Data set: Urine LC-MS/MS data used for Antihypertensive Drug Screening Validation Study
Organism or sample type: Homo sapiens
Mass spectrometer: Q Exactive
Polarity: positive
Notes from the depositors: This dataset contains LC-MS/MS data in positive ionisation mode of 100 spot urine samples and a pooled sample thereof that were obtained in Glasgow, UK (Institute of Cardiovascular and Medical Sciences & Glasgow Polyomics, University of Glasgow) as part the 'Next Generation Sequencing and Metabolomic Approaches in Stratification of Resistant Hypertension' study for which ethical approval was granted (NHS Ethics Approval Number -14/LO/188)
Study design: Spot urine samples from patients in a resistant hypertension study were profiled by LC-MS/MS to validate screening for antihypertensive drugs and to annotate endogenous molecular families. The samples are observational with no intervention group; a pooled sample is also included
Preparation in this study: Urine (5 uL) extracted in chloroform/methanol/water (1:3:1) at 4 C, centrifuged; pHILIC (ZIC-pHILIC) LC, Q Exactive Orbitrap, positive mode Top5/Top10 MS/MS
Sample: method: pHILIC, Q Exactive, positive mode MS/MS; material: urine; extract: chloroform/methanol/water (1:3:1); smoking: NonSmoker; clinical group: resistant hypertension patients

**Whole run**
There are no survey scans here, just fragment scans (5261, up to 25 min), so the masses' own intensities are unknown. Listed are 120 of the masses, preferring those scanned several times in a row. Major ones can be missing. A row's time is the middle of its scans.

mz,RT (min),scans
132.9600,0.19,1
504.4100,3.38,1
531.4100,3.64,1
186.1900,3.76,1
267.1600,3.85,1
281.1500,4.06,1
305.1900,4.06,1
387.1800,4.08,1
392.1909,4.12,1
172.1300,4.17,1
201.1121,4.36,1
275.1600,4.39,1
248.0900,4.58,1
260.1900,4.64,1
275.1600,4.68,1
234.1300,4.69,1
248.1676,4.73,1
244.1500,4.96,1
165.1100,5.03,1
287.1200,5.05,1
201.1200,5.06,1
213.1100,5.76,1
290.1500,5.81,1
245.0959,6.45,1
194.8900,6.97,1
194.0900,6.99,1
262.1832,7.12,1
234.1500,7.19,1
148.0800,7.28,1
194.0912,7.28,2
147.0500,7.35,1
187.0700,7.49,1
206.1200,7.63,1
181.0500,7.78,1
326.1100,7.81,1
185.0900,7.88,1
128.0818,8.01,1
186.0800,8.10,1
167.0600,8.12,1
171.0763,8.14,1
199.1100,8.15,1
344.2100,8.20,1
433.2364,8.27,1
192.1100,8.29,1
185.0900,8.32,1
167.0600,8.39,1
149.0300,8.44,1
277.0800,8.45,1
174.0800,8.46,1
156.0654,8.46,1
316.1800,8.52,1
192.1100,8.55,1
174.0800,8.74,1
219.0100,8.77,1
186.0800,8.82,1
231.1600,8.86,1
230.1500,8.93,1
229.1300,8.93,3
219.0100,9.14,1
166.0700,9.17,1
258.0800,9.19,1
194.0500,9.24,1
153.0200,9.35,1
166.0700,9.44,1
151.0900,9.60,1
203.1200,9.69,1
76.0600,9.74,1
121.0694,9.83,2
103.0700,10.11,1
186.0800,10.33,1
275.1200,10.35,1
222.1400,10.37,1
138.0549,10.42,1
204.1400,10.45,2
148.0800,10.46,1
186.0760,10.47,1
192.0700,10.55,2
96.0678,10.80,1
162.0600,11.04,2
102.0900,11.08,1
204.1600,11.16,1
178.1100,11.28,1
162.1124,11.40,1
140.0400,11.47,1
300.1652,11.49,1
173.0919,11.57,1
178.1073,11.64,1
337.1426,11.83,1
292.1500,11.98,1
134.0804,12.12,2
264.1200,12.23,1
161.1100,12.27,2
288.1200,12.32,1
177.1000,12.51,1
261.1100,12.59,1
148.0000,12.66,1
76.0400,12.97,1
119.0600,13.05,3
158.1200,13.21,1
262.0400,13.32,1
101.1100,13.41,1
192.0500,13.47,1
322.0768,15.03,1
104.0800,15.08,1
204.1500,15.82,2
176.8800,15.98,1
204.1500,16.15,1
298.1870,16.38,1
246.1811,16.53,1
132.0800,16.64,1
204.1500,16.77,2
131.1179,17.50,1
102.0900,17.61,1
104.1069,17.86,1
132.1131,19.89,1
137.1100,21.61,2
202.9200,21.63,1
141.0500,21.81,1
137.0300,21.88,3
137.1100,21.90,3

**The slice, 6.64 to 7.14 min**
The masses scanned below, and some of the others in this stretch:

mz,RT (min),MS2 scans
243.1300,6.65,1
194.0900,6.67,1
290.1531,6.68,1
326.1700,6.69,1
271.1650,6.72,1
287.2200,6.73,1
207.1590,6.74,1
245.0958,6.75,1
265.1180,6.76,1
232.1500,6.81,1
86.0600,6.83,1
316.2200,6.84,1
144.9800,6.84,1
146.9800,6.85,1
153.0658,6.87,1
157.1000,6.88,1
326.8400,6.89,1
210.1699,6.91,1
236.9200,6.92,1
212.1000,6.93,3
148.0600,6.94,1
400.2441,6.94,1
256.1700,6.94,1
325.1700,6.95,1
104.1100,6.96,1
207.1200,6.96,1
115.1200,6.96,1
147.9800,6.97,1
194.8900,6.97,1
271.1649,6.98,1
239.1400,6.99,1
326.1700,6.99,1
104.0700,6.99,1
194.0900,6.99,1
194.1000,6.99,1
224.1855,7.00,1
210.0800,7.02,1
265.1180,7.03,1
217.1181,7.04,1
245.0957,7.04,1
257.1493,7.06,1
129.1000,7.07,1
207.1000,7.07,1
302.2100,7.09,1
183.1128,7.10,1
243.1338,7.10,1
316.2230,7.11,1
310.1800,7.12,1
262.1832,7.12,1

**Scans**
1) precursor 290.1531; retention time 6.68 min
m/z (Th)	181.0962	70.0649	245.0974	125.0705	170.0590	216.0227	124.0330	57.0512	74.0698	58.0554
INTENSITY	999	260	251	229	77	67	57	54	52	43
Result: By mass alone: 125.0705 C6H9N2O+, 70.0649 C4H8N+.

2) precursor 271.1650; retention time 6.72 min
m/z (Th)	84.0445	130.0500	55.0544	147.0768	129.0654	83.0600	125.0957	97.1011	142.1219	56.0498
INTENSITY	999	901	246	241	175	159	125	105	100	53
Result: C13H22N2O4, seen as [M+H]+: FA 8:1 amide of glutamine.
Peaks:
55.0544 C4H7+
56.0498 C3H6N+
83.0600 C4H7N2+
84.0445 C4H6NO+
97.1011 C7H13+
125.0957 C8H13O+
129.0654 C5H9N2O2+
130.0500 C5H8NO3+
142.1219 C8H16NO+
147.0768 C5H11N2O3+

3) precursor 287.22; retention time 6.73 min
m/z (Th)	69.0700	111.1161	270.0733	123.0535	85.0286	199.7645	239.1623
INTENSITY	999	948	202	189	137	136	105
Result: By mass alone: 85.0286 C4H5O2+, 69.0700 C5H9+.

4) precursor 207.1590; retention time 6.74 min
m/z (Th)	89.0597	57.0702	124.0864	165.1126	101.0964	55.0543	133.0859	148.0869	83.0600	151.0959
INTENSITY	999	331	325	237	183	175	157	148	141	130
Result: By mass alone: 148.0869 C8H10N3+, 133.0859 C6H13O3+, 124.0864 C6H10N3+, 101.0964 C6H13O+, 89.0597 C4H9O2+, 83.0600 C4H7N2+, 57.0702 C4H9+.

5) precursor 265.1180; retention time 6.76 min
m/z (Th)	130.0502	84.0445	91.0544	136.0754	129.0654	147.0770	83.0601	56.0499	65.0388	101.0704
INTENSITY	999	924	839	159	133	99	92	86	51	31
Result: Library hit: Phenylacetylglutamine; C13H16N2O4; [M+H]+; NC(=O)CCC(NC(=O)Cc1ccccc1)C(=O)O.
Peaks:
56.0499 C3H6N+
83.0601 C4H7N2+
84.0445 C4H6NO+
91.0544 C7H7+ benzyl/tropylium
101.0704 C4H9N2O+
129.0654 C5H9N2O2+
130.0502 C5H8NO3+ (piece *C(CCC(N)=O)C(=O)O)
136.0754 C8H10NO+ (piece *NC(=O)Cc1ccccc1)
147.0770 C5H11N2O3+ (piece *NC(CCC(N)=O)C(=O)O)

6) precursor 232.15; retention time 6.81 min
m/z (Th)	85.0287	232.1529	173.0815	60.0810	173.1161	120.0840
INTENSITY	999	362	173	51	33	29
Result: By mass alone: 60.0810 C3H10N+.

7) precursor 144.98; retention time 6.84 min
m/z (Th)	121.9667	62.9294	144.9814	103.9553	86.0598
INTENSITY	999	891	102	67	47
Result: Reads as inorganic or metal-containing ion.

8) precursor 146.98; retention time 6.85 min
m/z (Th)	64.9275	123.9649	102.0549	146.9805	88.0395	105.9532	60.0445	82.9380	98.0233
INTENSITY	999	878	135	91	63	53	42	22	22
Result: Reads as inorganic or metal-containing ion. This scan alone may not settle the call.

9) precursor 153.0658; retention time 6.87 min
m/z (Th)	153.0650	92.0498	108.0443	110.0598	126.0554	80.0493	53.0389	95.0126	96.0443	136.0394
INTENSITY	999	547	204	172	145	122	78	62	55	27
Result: [M+H]+ of C7H8N2O2; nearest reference Cn1ccc(=O)c(C(=N)O)c1, or a close isomer.
Peaks:
53.0389 C4H5+
80.0493 C5H6N+ loss of C2H3NO2
92.0498 C6H6N+ loss of CH3NO2
95.0126 C5H3O2+ loss of C2H6N2
108.0443 C6H6NO+ loss of CH3NO
136.0394 C7H6NO2+ loss of NH3
153.0650 precursor

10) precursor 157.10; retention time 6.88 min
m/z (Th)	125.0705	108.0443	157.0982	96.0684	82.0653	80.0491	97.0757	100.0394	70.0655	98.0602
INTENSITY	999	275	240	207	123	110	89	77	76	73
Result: Unassigned.

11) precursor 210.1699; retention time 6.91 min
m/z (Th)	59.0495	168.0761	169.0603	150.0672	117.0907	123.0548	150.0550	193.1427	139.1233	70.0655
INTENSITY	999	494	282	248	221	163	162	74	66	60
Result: By mass alone: 139.1233 C8H15N2+.

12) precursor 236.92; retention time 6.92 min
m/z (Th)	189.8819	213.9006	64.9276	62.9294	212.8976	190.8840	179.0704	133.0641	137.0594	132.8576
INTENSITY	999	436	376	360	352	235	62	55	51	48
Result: Reads as inorganic or metal-containing ion.

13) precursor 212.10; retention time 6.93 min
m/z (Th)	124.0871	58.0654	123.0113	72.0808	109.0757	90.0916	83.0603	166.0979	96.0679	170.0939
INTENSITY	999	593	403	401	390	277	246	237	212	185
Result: By mass alone: 90.0916 C4H12NO+, 83.0603 C4H7N2+, 72.0808 C4H10N+, 58.0654 C3H8N+.

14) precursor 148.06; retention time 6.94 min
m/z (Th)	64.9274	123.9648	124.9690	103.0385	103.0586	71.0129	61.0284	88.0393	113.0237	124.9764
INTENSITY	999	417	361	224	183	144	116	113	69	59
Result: By mass alone: 103.0385 C4H7O3+, 88.0393 C3H6NO2+, 71.0129 C3H3O2+, 61.0284 C2H5O2+.

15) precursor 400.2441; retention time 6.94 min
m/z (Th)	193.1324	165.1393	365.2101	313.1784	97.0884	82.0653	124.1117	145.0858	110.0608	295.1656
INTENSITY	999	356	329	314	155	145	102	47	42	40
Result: By mass alone: 124.1117 C8H14N+, 82.0653 C5H8N+.

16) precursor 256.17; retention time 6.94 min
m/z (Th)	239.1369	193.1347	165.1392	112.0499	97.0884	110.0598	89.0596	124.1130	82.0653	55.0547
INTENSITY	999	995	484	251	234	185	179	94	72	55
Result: By mass alone: 110.0598 C6H8NO+, 82.0653 C5H8N+, 55.0547 C4H7+.

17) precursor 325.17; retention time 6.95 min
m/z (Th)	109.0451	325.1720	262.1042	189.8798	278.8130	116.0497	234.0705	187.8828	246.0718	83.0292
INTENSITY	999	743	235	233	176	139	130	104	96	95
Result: By mass alone: 116.0497 C8H6N+.

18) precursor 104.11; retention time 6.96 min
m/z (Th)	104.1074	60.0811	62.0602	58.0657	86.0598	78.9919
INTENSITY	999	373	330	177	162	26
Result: No annotation.

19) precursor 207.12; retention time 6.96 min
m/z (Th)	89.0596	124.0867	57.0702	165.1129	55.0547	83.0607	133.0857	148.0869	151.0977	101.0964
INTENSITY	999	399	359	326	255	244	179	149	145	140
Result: By mass alone: 133.0857 C6H13O3+, 124.0867 C6H10N3+, 83.0607 C4H7N2+, 57.0702 C4H9+.

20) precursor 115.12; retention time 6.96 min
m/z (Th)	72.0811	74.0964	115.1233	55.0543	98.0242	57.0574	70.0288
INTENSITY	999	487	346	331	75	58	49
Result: Unknown.

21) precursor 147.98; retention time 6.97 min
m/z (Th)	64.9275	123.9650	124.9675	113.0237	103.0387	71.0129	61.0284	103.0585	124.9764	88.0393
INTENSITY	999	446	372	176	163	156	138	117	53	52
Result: Reads as inorganic or metal-containing ion.

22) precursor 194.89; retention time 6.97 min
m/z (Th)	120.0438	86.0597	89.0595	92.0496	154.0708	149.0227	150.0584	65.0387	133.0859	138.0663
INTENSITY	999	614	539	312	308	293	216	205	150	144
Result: No confident match or formula.

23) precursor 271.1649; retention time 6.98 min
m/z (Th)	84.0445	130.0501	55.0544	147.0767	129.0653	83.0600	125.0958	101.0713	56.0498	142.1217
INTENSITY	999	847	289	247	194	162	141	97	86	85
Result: C13H22N2O4, seen as [M+H]+: FA 8:1 amide of glutamine.
Peaks:
55.0544 C4H7+
56.0498 C3H6N+
83.0600 C4H7N2+
84.0445 C4H6NO+
101.0713 C4H9N2O+
125.0958 C8H13O+
129.0653 C5H9N2O2+
130.0501 C5H8NO3+
142.1217 C8H16NO+
147.0767 C5H11N2O3+

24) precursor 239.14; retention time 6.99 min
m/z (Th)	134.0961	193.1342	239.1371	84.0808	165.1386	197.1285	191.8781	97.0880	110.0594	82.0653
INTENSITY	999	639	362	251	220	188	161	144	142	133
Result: By mass alone: 165.1386 C10H17N2+, 134.0961 C9H12N+, 84.0808 C5H10N+, 82.0653 C5H8N+.

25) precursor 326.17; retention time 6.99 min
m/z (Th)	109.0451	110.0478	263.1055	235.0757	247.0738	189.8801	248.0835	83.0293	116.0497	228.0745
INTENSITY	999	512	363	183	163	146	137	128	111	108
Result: By mass alone: 116.0497 C8H6N+.

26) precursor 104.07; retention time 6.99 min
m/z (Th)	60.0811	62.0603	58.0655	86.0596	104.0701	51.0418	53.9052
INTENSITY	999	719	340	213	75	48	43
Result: By mass alone: 86.0596 C4H8NO+, 62.0603 C2H8NO+, 60.0811 C3H10N+, 58.0655 C3H8N+.

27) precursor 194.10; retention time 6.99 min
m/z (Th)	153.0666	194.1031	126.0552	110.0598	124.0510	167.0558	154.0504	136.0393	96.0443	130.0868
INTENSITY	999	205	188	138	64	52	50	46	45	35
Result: No annotation.

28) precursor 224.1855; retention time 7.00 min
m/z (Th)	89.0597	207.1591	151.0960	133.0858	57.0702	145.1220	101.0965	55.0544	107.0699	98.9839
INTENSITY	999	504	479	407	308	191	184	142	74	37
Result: By mass alone: 107.0699 C4H11O3+.

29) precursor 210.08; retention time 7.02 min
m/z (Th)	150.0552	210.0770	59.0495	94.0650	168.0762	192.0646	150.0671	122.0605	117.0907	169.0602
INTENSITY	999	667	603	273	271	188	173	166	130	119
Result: By mass alone: 117.0907 C6H13O2+, 94.0650 C6H8N+, 59.0495 C3H7O+.

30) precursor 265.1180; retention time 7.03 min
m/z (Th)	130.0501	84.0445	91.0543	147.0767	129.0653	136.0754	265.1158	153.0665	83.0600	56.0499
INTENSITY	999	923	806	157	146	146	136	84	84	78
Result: [M+H]+, C13H16N2O4, NC(=O)CCC(NC(=O)Cc1ccccc1)C(=O)O, Phenylacetylglutamine [level 2].
Peaks:
56.0499 C3H6N+
83.0600 C4H7N2+
84.0445 C4H6NO+
91.0543 C7H7+ benzyl/tropylium
129.0653 C5H9N2O2+
130.0501 C5H8NO3+ (piece *C(CCC(N)=O)C(=O)O)
136.0754 C8H10NO+ (piece *NC(=O)Cc1ccccc1)
147.0767 C5H11N2O3+ (piece *NC(CCC(N)=O)C(=O)O)
265.1158 precursor

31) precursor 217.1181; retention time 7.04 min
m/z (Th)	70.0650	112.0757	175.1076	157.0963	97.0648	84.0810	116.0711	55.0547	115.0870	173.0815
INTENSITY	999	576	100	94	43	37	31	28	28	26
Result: Neutral formula C9H16N2O4 ([M+H]+); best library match 2,5-Bis(acetylamino)pentanoic acid, SMILES CC(=O)NCCCC(NC(C)=O)C(=O)O.
Peaks:
70.0650 C4H8N+
84.0810 C5H10N+
112.0757 C6H10NO+
115.0870 C5H11N2O+
116.0711 C5H10NO2+
157.0963 C7H13N2O2+ loss of C2H4O2
175.1076 C7H15N2O3+ loss of C2H2O

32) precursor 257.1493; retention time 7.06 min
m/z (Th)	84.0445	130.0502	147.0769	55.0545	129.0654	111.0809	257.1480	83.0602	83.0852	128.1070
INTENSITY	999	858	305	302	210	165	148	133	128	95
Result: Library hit: CCCCC=CC(=O)NC(CCC(N)=O)C(=O)O; C12H20N2O4; [M+H]+.
Peaks:
55.0545 C4H7+
83.0602 C4H7N2+
83.0852 C6H11+ (piece *C=CCCCC)
84.0445 C4H6NO+
111.0809 C7H11O+ (piece *C(=O)C=CCCCC)
128.1070 C7H14NO+ (piece *NC(=O)C=CCCCC)
129.0654 C5H9N2O2+
130.0502 C5H8NO3+ (piece *C(CCC(N)=O)C(=O)O)
147.0769 C5H11N2O3+ (piece *NC(CCC(N)=O)C(=O)O)
257.1480 precursor

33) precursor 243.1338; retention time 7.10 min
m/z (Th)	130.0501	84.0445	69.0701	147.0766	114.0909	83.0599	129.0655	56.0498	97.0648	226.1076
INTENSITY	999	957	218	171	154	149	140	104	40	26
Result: [M+H]+ of C11H18N2O4; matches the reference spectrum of O=C(O)C(CCC(N)=O)NC(=O)C=CCCC.
Peaks:
69.0701 C5H9+ (piece *C=CCCC)
83.0599 C4H7N2+
84.0445 C4H6NO+
97.0648 C6H9O+ (piece *C(=O)C=CCCC)
114.0909 C6H12NO+ (piece *NC(=O)C=CCCC)
129.0655 C5H9N2O2+
130.0501 C5H8NO3+ (piece *C(CCC(N)=O)C(=O)O)
147.0766 C5H11N2O3+ (piece *NC(CCC(N)=O)C(=O)O)
226.1076 C11H16NO4+ loss of NH3

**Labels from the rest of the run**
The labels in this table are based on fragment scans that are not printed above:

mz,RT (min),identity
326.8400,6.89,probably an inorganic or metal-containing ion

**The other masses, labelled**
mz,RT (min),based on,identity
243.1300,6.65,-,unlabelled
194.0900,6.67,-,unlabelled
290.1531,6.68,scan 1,unlabelled
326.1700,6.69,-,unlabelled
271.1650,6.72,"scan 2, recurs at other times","putatively FA 8:1 amide of glutamine, C13H22N2O4 [M+H]+ (perhaps background, or a peak's tail)"
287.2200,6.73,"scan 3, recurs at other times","unlabelled (perhaps background, or a peak's tail)"
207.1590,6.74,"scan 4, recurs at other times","unlabelled (perhaps background, or a peak's tail)"
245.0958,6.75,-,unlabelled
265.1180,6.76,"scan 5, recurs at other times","putatively Phenylacetylglutamine, C13H16N2O4 [M+H]+ (perhaps background, or a peak's tail)"
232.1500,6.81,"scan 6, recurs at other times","unlabelled (perhaps background, or a peak's tail)"
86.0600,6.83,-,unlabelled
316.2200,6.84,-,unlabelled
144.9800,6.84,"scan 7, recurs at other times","probably an inorganic or metal-containing ion (perhaps background, or a peak's tail)"
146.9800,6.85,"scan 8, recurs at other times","probably an inorganic or metal-containing ion (perhaps background, or a peak's tail)"
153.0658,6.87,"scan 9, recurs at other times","tentatively Cn1ccc(=O)c(C(=N)O)c1 or an isomer, C7H8N2O2 [M+H]+ (perhaps background, or a peak's tail)"
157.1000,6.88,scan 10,unlabelled
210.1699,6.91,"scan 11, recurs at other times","unlabelled (perhaps background, or a peak's tail)"
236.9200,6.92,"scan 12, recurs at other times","probably an inorganic or metal-containing ion (perhaps background, or a peak's tail)"
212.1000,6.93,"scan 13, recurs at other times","unlabelled (perhaps background, or a peak's tail)"
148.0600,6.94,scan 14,unlabelled
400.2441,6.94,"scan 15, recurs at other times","unlabelled (perhaps background, or a peak's tail)"
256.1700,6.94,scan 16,unlabelled
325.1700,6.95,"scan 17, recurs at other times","unlabelled (perhaps background, or a peak's tail)"
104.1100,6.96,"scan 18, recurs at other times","unlabelled (perhaps background, or a peak's tail)"
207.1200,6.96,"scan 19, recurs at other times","unlabelled (perhaps background, or a peak's tail)"
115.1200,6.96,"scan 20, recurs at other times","unlabelled (perhaps background, or a peak's tail)"
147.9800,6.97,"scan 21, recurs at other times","probably an inorganic or metal-containing ion (perhaps background, or a peak's tail)"
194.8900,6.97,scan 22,unlabelled
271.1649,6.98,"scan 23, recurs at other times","putatively FA 8:1 amide of glutamine, C13H22N2O4 [M+H]+ (perhaps background, or a peak's tail)"
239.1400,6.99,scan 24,unlabelled
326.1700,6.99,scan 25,unlabelled
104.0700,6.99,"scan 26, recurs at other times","unlabelled (perhaps background, or a peak's tail)"
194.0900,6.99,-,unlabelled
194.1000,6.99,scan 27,unlabelled
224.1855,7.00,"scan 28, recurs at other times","unlabelled (perhaps background, or a peak's tail)"
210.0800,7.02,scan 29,unlabelled
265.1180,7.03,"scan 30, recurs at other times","putatively Phenylacetylglutamine, C13H16N2O4 [M+H]+ (perhaps background, or a peak's tail)"
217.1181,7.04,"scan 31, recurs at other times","putatively 2,5-Bis(acetylamino)pentanoic acid, C9H16N2O4 [M+H]+ (perhaps background, or a peak's tail)"
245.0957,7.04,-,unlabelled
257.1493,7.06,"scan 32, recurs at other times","putatively CCCCC=CC(=O)NC(CCC(N)=O)C(=O)O, C12H20N2O4 [M+H]+ (perhaps background, or a peak's tail)"
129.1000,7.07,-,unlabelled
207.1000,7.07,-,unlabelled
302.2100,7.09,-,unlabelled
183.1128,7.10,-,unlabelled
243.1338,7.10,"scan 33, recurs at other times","putatively CCCC=CC(=O)NC(CCC(N)=O)C(=O)O, C11H18N2O4 [M+H]+ (perhaps background, or a peak's tail)"
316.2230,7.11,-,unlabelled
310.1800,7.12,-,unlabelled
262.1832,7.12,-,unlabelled